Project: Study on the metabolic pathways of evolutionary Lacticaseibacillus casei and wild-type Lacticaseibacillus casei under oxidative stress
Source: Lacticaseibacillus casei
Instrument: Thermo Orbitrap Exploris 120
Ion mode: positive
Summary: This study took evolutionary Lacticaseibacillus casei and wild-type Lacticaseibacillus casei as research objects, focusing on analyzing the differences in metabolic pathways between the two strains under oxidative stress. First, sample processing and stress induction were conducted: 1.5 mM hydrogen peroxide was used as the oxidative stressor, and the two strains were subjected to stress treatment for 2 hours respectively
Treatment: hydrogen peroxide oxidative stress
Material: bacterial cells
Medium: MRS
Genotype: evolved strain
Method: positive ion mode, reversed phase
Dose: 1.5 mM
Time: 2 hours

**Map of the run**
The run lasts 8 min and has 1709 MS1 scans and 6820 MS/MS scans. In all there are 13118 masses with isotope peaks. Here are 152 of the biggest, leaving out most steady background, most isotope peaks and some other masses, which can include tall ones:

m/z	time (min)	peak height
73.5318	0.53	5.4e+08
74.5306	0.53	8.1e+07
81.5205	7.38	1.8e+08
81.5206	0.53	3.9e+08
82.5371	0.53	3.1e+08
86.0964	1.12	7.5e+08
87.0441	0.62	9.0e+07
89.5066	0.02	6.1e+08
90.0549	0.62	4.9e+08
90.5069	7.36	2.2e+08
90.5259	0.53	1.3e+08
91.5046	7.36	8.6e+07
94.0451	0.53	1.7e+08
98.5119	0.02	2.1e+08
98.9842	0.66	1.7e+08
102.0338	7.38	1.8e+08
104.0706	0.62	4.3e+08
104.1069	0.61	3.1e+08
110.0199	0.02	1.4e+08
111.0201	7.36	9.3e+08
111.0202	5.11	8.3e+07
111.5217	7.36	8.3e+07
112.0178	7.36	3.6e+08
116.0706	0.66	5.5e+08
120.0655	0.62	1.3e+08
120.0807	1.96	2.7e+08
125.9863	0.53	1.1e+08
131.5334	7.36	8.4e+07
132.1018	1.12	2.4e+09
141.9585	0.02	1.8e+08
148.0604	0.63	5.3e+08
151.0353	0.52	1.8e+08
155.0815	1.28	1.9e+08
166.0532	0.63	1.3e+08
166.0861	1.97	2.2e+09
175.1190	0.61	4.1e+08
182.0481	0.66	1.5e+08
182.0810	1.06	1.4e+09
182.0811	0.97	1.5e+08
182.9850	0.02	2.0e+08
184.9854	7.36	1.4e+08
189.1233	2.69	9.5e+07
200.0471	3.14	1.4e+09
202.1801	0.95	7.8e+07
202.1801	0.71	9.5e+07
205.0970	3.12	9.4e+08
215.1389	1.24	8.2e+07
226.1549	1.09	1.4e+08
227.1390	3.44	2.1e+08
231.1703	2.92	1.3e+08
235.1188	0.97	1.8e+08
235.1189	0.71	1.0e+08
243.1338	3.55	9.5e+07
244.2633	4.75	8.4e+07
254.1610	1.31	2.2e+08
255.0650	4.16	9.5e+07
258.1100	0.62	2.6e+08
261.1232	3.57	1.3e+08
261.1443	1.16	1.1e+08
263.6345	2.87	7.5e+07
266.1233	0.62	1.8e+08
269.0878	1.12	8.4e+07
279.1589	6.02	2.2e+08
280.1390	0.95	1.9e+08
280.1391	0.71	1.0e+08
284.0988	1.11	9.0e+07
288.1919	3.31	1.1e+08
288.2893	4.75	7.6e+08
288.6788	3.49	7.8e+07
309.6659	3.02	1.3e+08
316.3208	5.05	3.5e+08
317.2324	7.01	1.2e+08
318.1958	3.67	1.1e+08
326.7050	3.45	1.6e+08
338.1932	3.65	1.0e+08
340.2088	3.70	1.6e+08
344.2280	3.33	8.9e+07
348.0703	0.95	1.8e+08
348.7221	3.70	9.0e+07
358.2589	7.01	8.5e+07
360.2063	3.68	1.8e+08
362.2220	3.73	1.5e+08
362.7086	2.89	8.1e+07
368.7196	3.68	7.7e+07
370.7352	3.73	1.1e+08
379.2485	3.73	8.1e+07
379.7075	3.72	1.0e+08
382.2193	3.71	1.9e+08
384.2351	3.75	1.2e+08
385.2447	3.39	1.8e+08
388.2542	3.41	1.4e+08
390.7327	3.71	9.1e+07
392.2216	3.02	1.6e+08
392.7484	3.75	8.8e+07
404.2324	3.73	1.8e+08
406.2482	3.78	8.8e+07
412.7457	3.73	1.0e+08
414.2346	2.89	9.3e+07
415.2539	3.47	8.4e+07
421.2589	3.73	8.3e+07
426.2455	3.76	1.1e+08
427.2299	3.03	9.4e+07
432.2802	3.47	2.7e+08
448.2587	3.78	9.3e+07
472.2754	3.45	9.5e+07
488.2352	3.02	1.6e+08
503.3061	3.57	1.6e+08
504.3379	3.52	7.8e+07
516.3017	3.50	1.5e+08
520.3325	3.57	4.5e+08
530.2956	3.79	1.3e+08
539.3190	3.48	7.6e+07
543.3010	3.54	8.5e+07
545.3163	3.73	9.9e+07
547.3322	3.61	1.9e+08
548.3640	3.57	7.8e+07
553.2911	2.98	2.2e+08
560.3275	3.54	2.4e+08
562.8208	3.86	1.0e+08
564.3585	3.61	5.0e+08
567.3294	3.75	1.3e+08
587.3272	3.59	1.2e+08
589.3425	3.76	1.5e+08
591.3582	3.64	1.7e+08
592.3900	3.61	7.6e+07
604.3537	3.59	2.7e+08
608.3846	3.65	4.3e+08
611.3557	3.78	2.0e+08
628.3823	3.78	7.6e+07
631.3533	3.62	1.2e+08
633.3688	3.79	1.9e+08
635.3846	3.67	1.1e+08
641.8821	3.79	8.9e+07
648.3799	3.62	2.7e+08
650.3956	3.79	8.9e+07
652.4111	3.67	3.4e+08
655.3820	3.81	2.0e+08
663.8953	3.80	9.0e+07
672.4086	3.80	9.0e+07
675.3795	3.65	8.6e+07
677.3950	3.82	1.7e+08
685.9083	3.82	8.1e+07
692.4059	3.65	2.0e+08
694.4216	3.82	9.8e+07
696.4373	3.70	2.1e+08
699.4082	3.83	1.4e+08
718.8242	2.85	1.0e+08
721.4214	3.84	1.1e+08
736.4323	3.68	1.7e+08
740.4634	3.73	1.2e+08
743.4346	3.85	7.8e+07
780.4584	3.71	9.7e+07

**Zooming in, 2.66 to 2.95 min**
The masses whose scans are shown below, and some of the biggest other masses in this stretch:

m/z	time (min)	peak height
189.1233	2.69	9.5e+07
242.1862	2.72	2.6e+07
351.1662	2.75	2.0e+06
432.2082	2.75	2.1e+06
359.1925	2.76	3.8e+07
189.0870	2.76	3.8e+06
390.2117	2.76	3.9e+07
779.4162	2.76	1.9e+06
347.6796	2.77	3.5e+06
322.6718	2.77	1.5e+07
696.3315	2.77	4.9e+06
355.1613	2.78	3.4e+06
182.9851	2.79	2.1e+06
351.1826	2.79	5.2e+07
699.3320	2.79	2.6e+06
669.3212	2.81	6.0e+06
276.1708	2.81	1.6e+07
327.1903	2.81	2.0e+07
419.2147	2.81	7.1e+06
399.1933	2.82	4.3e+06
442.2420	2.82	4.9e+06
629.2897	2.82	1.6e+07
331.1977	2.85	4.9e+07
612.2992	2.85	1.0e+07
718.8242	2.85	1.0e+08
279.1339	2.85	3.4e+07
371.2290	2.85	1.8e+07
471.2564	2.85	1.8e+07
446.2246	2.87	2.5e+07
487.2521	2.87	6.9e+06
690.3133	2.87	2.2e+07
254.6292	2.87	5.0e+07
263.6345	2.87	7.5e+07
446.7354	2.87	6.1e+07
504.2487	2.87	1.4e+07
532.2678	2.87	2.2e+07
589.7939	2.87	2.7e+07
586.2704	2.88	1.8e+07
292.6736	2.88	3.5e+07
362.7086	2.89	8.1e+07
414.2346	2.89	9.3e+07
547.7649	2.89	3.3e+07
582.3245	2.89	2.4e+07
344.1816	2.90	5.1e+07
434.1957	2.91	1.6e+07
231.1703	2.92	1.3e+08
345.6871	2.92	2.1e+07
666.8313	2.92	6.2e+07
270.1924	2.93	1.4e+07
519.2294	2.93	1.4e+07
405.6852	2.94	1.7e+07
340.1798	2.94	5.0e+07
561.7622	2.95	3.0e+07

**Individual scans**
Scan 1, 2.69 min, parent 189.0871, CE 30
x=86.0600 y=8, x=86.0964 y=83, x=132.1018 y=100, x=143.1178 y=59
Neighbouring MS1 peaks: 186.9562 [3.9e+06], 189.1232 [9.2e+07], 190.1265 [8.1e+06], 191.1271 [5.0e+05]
Likely formula C7H12N2O4 ([M+H]+, ion C7H13N2O4+). Some main peaks are unassigned, so the spectrum may be mixed. The spectrum may be mixed.

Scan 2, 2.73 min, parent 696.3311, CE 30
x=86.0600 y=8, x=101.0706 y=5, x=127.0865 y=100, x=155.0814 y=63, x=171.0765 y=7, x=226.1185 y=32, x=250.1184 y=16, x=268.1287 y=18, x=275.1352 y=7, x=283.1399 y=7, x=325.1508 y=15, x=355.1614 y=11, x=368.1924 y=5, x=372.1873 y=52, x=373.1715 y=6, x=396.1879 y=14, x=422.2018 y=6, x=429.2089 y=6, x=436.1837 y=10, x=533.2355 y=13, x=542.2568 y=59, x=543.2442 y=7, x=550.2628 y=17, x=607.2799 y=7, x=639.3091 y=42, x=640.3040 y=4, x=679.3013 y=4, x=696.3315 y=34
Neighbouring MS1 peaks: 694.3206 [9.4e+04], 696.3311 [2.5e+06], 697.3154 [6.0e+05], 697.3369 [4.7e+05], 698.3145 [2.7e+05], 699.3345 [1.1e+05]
Likely formula C29H45N9O11 ([M+H]+, ion C29H46N9O11+). (p = 0.83).
Fragment ions:
- 696.3315 C29H46N9O11+ precursor
- 640.3040 C26H42N9O10+
- 639.3091 C27H43N8O10+
- 542.2568 C22H36N7O9+
- 533.2355 C24H33N6O8+
- 422.2018 C18H32NO10+
- 373.1715 C15H25N4O7+
- 283.1399 C12H19N4O4+
- 275.1352 C10H19N4O5+
- 268.1287 C12H18N3O4+
- 250.1184 C12H16N3O3+
- 226.1185 C10H16N3O3+
- 171.0765 C7H11N2O3+
- 155.0814 C7H11N2O2+
- 127.0865 C6H11N2O+
- 101.0706 C4H9N2O+
- 86.0600 C4H8NO+
Candidates for C29H45N9O11 [M+H]+, with the chance of each:
- CC(NC(=O)CNC(=O)C(CCC(N)=O)NC(=O)C1CCCN1C(=O)CNC(=O)C1CC(O)CN1C(=O)C1CCCN1C(=O)CN)C(=O)O (in silico) 0.21
- none of these 0.79

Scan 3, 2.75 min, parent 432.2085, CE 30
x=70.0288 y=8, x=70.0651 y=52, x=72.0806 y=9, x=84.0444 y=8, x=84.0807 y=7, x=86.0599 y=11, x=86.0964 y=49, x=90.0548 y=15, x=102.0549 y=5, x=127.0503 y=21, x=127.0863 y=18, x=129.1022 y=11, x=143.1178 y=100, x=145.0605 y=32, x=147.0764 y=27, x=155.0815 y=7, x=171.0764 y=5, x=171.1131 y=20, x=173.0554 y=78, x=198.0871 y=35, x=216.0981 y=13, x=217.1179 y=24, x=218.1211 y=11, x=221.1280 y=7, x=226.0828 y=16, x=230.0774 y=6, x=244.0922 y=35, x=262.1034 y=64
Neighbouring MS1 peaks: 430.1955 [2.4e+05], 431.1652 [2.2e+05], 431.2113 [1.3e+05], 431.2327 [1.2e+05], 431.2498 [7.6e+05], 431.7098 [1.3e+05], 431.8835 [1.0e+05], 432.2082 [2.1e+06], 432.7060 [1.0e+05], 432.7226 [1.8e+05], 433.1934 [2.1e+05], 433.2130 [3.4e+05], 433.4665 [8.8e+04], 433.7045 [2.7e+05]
Likely formula C17H29N5O8 ([M+H]+, ion C17H30N5O8+). (p = 0.88).
Fragment ions:
- 262.1034 C9H16N3O6+
- 244.0922 C9H14N3O5+
- 230.0774 C8H12N3O5+
- 226.0828 C9H12N3O4+
- 221.1280 C12H17N2O2+
- 217.1179 C9H17N2O4+
- 216.0981 C8H14N3O4+
- 198.0871 C8H12N3O3+
- 173.0554 C6H9N2O4+
- 171.1131 C8H15N2O2+
- 171.0764 C7H11N2O3+
- 155.0815 C7H11N2O2+
- 147.0764 C5H11N2O3+
- 145.0605 C5H9N2O3+
- 143.1178 C7H15N2O+
- 129.1022 C6H13N2O+
- 127.0863 C6H11N2O+
- 127.0503 C5H7N2O2+
- 102.0549 C4H8NO2+
- 90.0548 C3H8NO2+
- 86.0964 C5H12N+
- 86.0599 C4H8NO+
- 84.0807 C5H10N+
- 84.0444 C4H6NO+
- 72.0806 C4H10N+
- 70.0651 C4H8N+
- 70.0288 C3H4NO+

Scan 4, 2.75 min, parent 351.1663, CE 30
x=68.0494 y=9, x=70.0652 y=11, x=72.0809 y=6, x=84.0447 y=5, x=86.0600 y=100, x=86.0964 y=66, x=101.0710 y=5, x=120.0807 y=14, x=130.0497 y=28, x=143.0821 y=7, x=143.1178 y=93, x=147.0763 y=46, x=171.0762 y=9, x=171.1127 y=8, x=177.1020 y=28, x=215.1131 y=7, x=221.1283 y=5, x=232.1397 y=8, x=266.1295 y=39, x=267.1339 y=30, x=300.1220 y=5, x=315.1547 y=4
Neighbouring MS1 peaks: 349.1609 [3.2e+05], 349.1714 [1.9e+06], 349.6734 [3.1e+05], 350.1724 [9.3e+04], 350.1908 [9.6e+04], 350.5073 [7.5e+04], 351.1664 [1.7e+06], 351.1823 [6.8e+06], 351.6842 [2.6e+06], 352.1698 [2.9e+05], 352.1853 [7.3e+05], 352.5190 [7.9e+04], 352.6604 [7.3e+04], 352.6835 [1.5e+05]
Ion formula probably C16H23N4O5+. (p = 0.55) The spectrum may be mixed.
Fragment ions:
- 267.1339 C13H19N2O4+
- 221.1283 C12H17N2O2+
- 215.1131 C8H15N4O3+
- 177.1020 C10H13N2O+
- 171.1127 C8H15N2O2+
- 171.0762 C7H11N2O3+
- 147.0763 C5H11N2O3+
- 143.1178 C7H15N2O+
- 143.0821 C6H11N2O2+
- 130.0497 C5H8NO3+
- 120.0807 C8H10N+
- 101.0710 C4H9N2O+
- 86.0964 C5H12N+
- 86.0600 C4H8NO+
- 84.0447 C4H6NO+
- 72.0809 C4H10N+
- 70.0652 C4H8N+
- 68.0494 C4H6N+

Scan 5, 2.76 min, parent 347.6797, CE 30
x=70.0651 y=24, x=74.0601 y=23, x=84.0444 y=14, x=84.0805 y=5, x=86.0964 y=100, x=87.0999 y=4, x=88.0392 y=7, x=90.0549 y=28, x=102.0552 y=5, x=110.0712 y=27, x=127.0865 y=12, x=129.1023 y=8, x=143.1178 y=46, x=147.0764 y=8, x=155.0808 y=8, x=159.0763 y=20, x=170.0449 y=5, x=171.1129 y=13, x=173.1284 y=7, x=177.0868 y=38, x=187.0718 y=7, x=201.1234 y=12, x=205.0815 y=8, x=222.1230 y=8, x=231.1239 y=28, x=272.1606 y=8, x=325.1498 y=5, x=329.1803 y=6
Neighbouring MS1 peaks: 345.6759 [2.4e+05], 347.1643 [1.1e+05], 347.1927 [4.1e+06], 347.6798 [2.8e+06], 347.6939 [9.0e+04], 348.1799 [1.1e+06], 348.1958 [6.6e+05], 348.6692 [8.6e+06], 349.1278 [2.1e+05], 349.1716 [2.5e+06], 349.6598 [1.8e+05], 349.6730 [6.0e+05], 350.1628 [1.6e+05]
By mass alone: 147.0764 C5H11N2O3+, 143.1178 C7H15N2O+, 129.1023 C6H13N2O+, 127.0865 C6H11N2O+, 110.0712 C5H8N3+, 90.0549 C3H8NO2+, 88.0392 C3H6NO2+, 86.0964 C5H12N+, 84.0444 C4H6NO+, 74.0601 C3H8NO+, 70.0651 C4H8N+. Commonly read as 110.0712 (histidine immonium), 86.0964 (leucine or isoleucine immonium), 70.0651 (proline immonium), though other structures fit. The spectrum may be mixed.

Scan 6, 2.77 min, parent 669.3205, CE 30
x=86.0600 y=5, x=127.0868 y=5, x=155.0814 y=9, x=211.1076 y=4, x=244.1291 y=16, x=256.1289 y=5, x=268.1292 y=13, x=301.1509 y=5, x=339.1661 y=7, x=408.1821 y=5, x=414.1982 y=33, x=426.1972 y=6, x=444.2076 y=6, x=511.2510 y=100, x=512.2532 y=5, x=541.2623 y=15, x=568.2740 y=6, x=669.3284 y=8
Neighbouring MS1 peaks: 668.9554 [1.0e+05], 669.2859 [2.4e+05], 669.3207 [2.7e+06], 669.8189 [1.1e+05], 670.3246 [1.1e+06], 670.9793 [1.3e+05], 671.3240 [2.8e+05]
By mass alone: 155.0814 C7H11N2O2+, 127.0868 C6H11N2O+.

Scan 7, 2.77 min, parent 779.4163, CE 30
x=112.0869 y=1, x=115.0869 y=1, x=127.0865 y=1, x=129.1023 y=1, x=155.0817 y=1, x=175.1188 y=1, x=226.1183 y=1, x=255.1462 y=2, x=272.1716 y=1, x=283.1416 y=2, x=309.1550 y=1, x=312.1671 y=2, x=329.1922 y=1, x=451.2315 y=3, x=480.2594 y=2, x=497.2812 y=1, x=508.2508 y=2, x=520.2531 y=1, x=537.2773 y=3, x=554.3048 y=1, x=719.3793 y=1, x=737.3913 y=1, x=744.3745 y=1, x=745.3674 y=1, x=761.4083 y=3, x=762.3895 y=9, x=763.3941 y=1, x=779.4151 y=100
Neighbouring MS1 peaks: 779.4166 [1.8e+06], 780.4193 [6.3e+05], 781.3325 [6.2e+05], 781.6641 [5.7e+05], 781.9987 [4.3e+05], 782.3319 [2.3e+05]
Neutral losses: NH3 to 762.3895. By mass alone: 155.0817 C7H11N2O2+, 129.1023 C6H13N2O+, 127.0865 C6H11N2O+, 115.0869 C5H11N2O+, 112.0869 C5H10N3+.

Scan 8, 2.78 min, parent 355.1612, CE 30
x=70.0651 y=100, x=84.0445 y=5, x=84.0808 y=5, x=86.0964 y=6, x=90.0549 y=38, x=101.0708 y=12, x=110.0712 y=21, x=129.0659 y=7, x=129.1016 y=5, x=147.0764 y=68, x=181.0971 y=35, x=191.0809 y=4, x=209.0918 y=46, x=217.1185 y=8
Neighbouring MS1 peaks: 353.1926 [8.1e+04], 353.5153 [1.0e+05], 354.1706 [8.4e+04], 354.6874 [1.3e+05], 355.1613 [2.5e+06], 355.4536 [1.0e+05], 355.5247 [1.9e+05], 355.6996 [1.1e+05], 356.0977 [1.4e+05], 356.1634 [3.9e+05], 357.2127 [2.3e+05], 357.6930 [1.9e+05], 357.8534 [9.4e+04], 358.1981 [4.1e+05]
Comes out with scan 2, which has this ion among its fragments, so it may be a piece broken off in the ion source. Going by this scan only: Likely formula C15H22N4O6 ([M+H]+, ion C15H23N4O6+). (p = 0.84).
Fragment ions:
- 217.1185 C9H17N2O4+
- 209.0918 C10H13N2O3+
- 191.0809 C10H11N2O2+
- 181.0971 C9H13N2O2+
- 147.0764 C5H11N2O3+
- 129.1016 C6H13N2O+
- 129.0659 C5H9N2O2+
- 110.0712 C5H8N3+
- 101.0708 C4H9N2O+
- 90.0549 C3H8NO2+
- 86.0964 C5H12N+
- 84.0808 C5H10N+
- 84.0445 C4H6NO+
- 70.0651 C4H8N+

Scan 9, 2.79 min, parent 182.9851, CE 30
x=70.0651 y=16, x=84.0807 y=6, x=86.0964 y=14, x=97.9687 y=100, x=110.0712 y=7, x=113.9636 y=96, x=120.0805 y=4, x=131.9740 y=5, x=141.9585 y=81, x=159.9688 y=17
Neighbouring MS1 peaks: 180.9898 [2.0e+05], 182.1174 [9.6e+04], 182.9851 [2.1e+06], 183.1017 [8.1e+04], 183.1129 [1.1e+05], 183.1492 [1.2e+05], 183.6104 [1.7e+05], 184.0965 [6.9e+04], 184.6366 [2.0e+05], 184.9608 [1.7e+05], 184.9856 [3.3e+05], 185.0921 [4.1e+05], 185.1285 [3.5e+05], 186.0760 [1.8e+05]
Likely inorganic or metal-containing ion. (p = 0.80)

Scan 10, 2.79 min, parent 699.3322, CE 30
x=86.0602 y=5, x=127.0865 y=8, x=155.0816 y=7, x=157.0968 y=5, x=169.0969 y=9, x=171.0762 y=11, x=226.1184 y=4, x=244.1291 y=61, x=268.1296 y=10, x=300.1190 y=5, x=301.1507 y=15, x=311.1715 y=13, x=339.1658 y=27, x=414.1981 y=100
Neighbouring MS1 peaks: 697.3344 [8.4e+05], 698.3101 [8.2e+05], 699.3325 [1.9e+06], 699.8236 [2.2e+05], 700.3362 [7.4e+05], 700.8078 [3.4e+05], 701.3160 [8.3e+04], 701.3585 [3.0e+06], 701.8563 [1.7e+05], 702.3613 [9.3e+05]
By mass alone: 171.0762 C7H11N2O3+, 169.0969 C8H13N2O2+, 157.0968 C7H13N2O2+, 155.0816 C7H11N2O2+, 127.0865 C6H11N2O+, 86.0602 C4H8NO+.

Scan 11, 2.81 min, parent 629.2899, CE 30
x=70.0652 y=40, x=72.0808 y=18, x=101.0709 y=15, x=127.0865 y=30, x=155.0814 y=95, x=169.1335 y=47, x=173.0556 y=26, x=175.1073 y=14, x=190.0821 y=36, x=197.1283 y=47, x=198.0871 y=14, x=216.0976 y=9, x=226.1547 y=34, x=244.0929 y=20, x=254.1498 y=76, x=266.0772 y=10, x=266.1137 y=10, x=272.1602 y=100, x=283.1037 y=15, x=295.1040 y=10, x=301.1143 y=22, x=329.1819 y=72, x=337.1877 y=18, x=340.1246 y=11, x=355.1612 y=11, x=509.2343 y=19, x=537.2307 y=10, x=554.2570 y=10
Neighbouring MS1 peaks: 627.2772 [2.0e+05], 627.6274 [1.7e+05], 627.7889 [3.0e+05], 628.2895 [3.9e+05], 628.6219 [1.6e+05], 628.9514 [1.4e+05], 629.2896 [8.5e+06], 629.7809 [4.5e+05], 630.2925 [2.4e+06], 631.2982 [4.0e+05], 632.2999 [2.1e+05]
Likely formula C25H40N8O11 ([M+H]+, ion C25H41N8O11+). (p = 0.79).
Fragment ions:
- 554.2570 C23H36N7O9+
- 537.2307 C23H33N6O9+
- 509.2343 C22H33N6O8+
- 355.1612 C15H23N4O6+
- 329.1819 C14H25N4O5+
- 301.1143 C11H17N4O6+
- 283.1037 C11H15N4O5+
- 272.1602 C12H22N3O4+
- 266.1137 C12H16N3O4+
- 266.0772 C11H12N3O5+
- 254.1498 C12H20N3O3+
- 244.0929 C9H14N3O5+
- 226.1547 C11H20N3O2+
- 216.0976 C8H14N3O4+
- 198.0871 C8H12N3O3+
- 197.1283 C10H17N2O2+
- 190.0821 C6H12N3O4+
- 175.1073 C7H15N2O3+
- 173.0556 C6H9N2O4+
- 169.1335 C9H17N2O+
- 155.0814 C7H11N2O2+
- 127.0865 C6H11N2O+
- 101.0709 C4H9N2O+
- 72.0808 C4H10N+
- 70.0652 C4H8N+
Candidates for C25H40N8O11 [M+H]+, with the chance of each:
- CC(C)C(NC(=O)C1CCCN1C(=O)CNC(=O)C(CCC(N)=O)NC(=O)C(CC(=O)O)NC(=O)CN)C(=O)NCC(=O)O (in silico) 0.17
- none of these 0.83

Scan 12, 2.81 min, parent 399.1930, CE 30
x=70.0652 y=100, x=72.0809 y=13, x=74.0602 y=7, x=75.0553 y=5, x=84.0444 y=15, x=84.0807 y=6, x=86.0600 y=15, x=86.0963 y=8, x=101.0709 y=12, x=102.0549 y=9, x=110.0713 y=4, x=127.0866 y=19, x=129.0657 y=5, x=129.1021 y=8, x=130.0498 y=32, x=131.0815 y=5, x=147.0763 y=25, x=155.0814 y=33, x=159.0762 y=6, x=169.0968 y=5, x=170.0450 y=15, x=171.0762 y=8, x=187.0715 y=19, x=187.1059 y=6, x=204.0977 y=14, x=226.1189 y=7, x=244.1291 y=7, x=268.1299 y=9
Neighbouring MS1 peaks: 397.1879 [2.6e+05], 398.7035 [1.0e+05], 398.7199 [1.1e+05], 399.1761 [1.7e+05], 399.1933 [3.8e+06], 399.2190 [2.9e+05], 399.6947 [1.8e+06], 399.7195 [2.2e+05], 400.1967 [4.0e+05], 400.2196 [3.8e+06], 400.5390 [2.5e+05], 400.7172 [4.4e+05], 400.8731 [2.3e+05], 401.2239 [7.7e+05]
By mass alone: 171.0762 C7H11N2O3+, 170.0450 C7H8NO4+, 169.0968 C8H13N2O2+, 159.0762 C6H11N2O3+, 155.0814 C7H11N2O2+, 147.0763 C5H11N2O3+, 130.0498 C5H8NO3+, 129.1021 C6H13N2O+, 129.0657 C5H9N2O2+, 127.0866 C6H11N2O+, 102.0549 C4H8NO2+, 101.0709 C4H9N2O+, 86.0963 C5H12N+, 86.0600 C4H8NO+, 84.0807 C5H10N+, 84.0444 C4H6NO+, 74.0602 C3H8NO+, 72.0809 C4H10N+, 70.0652 C4H8N+. Commonly read as 84.0444 (glutamate or glutamine fragment), 70.0652 (proline immonium), though other structures fit.

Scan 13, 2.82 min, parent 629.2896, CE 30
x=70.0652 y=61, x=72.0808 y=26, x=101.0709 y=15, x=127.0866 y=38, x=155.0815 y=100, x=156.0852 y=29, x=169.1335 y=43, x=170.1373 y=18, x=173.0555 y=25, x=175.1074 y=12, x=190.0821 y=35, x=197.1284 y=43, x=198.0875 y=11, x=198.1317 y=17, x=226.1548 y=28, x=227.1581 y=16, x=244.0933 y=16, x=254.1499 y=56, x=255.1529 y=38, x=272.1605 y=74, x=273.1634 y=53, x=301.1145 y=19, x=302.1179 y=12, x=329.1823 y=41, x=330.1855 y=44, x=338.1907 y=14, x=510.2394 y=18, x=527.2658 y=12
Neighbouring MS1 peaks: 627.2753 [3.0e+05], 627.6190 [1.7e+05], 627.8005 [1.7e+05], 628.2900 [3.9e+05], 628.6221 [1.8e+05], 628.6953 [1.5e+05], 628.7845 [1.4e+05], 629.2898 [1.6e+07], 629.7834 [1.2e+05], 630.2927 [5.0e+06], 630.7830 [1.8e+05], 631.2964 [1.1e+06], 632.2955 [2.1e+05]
Likely formula C25H40N8O11 ([M+H]+, ion C25H41N8O11+). This scan alone may not settle the call. (p = 0.76).
Fragment ions:
- 510.2394 C19H36N5O11+
- 302.1179 C20H16NO2+
- 272.1605 C12H22N3O4+
- 254.1499 C12H20N3O3+
- 226.1548 C11H20N3O2+
- 198.0875 C8H12N3O3+
- 197.1284 C10H17N2O2+
- 190.0821 C6H12N3O4+
- 175.1074 C7H15N2O3+
- 173.0555 C6H9N2O4+
- 169.1335 C9H17N2O+
- 155.0815 C7H11N2O2+
- 127.0866 C6H11N2O+
- 101.0709 C4H9N2O+
- 72.0808 C4H10N+
- 70.0652 C4H8N+
Candidates for C25H40N8O11 [M+H]+, with the chance of each:
- CC(C)C(NC(=O)C1CCCN1C(=O)CNC(=O)C(CCC(N)=O)NC(=O)C(CC(=O)O)NC(=O)CN)C(=O)NCC(=O)O (in silico) 0.12
- none of these 0.88

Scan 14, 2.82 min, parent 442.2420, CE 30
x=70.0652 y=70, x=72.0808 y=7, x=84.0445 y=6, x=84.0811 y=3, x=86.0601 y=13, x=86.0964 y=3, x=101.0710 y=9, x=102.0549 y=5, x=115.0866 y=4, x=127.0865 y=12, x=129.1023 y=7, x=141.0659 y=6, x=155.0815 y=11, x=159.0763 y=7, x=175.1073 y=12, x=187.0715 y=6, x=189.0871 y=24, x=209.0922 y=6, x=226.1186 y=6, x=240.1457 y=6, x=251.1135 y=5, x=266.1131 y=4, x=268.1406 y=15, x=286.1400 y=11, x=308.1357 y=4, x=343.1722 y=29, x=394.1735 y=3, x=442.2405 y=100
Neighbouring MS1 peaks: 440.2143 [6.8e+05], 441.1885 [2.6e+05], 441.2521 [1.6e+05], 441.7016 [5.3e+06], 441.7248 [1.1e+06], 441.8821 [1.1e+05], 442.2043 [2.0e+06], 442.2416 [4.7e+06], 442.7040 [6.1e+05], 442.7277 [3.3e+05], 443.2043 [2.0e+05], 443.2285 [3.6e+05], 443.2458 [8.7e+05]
By mass alone: 159.0763 C6H11N2O3+, 155.0815 C7H11N2O2+, 141.0659 C6H9N2O2+, 129.1023 C6H13N2O+, 127.0865 C6H11N2O+, 115.0866 C5H11N2O+, 102.0549 C4H8NO2+, 101.0710 C4H9N2O+, 86.0601 C4H8NO+, 84.0445 C4H6NO+, 72.0808 C4H10N+, 70.0652 C4H8N+. Commonly read as 70.0652 (proline immonium), though other structures fit. The spectrum may be mixed.

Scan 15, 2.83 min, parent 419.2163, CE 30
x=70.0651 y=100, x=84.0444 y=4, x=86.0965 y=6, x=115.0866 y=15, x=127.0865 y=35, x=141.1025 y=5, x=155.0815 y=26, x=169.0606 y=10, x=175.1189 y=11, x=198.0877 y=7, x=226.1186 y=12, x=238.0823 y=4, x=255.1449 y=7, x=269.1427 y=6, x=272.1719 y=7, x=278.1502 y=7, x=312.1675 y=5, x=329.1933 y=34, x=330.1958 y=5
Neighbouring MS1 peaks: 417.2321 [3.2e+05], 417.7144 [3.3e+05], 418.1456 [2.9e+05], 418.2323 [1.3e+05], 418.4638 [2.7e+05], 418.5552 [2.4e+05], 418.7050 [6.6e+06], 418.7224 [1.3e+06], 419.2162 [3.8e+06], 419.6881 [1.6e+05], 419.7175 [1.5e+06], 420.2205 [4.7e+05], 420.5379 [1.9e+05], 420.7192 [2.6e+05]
By mass alone: 169.0606 C7H9N2O3+, 155.0815 C7H11N2O2+, 127.0865 C6H11N2O+, 115.0866 C5H11N2O+, 86.0965 C5H12N+, 70.0651 C4H8N+. Commonly read as 70.0651 (proline immonium), though other structures fit. Candidate ion formulas, none certain: C16H32N6O5P+, score 0.27. The spectrum may be mixed.

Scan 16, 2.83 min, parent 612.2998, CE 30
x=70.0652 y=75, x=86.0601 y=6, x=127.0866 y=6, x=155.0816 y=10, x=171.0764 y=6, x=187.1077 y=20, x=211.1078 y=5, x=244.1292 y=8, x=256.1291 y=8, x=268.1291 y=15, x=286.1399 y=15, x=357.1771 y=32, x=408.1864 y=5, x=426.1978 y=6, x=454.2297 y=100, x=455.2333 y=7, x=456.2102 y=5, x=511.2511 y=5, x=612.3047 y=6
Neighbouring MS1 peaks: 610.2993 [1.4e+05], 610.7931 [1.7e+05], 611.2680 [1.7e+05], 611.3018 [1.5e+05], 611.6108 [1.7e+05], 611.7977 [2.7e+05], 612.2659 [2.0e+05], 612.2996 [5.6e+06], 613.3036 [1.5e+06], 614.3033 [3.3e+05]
Likely formula C26H41N7O10 ([M+H]+, ion C26H42N7O10+). (p = 0.79). Likely class: Polypeptides.
Fragment ions:
- 612.3047 C26H42N7O10+ precursor
- 511.2511 C22H35N6O8+
- 454.2297 C20H32N5O7+
- 426.1978 C18H28N5O7+
- 357.1771 C15H25N4O6+
- 286.1399 C12H20N3O5+
- 268.1291 C12H18N3O4+
- 256.1291 C11H18N3O4+
- 244.1292 C10H18N3O4+
- 211.1078 C10H15N2O3+
- 187.1077 C8H15N2O3+
- 171.0764 C7H11N2O3+
- 155.0816 C7H11N2O2+
- 127.0866 C6H11N2O+
- 86.0601 C4H8NO+
- 70.0652 C4H8N+

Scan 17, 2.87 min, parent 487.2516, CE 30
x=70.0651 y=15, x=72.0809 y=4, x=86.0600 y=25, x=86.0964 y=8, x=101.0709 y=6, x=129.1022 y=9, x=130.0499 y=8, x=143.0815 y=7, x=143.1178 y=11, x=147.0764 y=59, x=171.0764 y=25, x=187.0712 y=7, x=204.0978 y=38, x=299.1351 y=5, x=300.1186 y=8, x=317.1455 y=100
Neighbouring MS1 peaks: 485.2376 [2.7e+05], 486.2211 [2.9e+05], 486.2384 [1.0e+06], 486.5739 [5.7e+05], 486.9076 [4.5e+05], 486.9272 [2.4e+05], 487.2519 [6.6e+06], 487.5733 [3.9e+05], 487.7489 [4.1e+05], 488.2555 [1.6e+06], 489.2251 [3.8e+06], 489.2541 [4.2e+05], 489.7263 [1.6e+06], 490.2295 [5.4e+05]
By mass alone: 171.0764 C7H11N2O3+, 147.0764 C5H11N2O3+, 143.1178 C7H15N2O+, 143.0815 C6H11N2O2+, 130.0499 C5H8NO3+, 129.1022 C6H13N2O+, 101.0709 C4H9N2O+, 86.0964 C5H12N+, 86.0600 C4H8NO+, 70.0651 C4H8N+.

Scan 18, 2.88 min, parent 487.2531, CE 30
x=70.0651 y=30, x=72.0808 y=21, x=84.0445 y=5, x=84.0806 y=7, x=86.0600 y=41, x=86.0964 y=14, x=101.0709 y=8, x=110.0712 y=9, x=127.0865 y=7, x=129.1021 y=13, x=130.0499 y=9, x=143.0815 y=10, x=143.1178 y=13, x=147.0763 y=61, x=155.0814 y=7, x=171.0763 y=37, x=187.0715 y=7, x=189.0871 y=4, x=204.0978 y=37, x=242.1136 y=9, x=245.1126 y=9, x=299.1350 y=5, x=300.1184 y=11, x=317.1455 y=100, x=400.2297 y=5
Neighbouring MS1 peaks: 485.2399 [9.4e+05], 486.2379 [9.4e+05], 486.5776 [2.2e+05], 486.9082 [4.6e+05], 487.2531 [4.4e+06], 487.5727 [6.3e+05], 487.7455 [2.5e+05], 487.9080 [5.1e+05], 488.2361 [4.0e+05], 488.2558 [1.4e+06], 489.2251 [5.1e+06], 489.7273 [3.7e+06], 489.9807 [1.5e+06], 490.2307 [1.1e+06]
By mass alone: 171.0763 C7H11N2O3+, 155.0814 C7H11N2O2+, 147.0763 C5H11N2O3+, 143.1178 C7H15N2O+, 143.0815 C6H11N2O2+, 130.0499 C5H8NO3+, 129.1021 C6H13N2O+, 127.0865 C6H11N2O+, 110.0712 C5H8N3+, 101.0709 C4H9N2O+, 86.0964 C5H12N+, 86.0600 C4H8NO+, 84.0806 C5H10N+, 84.0445 C4H6NO+, 72.0808 C4H10N+, 70.0651 C4H8N+. Commonly read as 70.0651 (proline immonium), though other structures fit.

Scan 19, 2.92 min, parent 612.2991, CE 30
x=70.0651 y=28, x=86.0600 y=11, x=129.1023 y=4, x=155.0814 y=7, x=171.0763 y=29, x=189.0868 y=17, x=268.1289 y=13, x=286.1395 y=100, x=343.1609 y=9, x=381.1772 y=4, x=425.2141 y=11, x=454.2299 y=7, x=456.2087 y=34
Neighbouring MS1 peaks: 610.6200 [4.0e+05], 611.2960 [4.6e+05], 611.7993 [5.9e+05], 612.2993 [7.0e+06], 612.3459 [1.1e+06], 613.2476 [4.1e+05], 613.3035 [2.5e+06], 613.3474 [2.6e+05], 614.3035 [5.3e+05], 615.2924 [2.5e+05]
Likely formula C26H41N7O10 ([M+H]+, ion C26H42N7O10+). (p = 0.77). Likely class: Polypeptides. This scan alone may not settle the call.
Fragment ions:
- 456.2087 C19H30N5O8+
- 454.2299 C20H32N5O7+
- 425.2141 C18H29N6O6+
- 381.1772 C17H25N4O6+
- 343.1609 C14H23N4O6+
- 286.1395 C12H20N3O5+
- 268.1289 C12H18N3O4+
- 189.0868 C7H13N2O4+
- 171.0763 C7H11N2O3+
- 155.0814 C7H11N2O2+
- 129.1023 C6H13N2O+
- 86.0600 C4H8NO+
- 70.0651 C4H8N+

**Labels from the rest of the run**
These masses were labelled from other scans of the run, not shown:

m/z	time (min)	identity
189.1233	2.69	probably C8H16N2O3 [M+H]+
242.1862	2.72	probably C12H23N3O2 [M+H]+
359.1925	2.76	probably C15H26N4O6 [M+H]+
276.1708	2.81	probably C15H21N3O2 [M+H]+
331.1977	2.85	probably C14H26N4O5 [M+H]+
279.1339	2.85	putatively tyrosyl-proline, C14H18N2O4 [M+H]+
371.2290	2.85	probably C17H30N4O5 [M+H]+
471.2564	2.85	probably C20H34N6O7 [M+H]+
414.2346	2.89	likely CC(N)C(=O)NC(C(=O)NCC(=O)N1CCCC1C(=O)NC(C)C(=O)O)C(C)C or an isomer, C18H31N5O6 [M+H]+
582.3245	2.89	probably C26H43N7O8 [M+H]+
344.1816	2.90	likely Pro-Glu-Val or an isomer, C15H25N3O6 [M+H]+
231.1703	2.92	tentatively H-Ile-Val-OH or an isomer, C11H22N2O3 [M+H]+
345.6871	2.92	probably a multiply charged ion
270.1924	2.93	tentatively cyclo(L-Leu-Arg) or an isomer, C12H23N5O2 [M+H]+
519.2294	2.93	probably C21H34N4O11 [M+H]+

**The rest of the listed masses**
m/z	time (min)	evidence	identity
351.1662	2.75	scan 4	tentatively C16H23N4O5+ (the spectrum may be mixed)
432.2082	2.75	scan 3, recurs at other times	probably C17H29N5O8 [M+H]+ (perhaps background, or a peak's tail)
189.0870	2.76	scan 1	probably C7H12N2O4 [M+H]+ (the spectrum may be mixed)
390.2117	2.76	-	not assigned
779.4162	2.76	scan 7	not assigned
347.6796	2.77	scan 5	not assigned
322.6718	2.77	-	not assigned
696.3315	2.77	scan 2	probably C29H45N9O11 [M+H]+
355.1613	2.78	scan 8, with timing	C15H23N4O6+, probably an in-source fragment of the molecule that gives 696.3315 (C29H45N9O11)
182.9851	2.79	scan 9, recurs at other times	probably an inorganic or metal-containing ion (perhaps background, or a peak's tail)
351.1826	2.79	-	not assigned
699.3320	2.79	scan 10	not assigned
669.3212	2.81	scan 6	not assigned
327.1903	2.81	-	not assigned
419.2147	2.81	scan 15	not assigned
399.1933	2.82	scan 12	not assigned
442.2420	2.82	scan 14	not assigned
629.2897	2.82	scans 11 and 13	probably C25H40N8O11 [M+H]+
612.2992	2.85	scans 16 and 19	probably C26H41N7O10 [M+H]+
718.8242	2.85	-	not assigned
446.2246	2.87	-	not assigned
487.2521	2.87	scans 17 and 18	not assigned
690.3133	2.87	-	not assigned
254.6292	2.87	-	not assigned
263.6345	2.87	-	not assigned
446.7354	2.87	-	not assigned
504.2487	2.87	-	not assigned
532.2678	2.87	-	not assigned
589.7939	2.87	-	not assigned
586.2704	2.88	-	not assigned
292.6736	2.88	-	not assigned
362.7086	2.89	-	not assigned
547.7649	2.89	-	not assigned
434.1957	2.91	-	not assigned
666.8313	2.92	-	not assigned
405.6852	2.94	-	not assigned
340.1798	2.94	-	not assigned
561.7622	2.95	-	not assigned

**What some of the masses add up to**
- At 2.77 min, 2 masses probably come from one molecule, C29H45N9O11: 696.3315 [M+H]+ and 355.1613 fragment.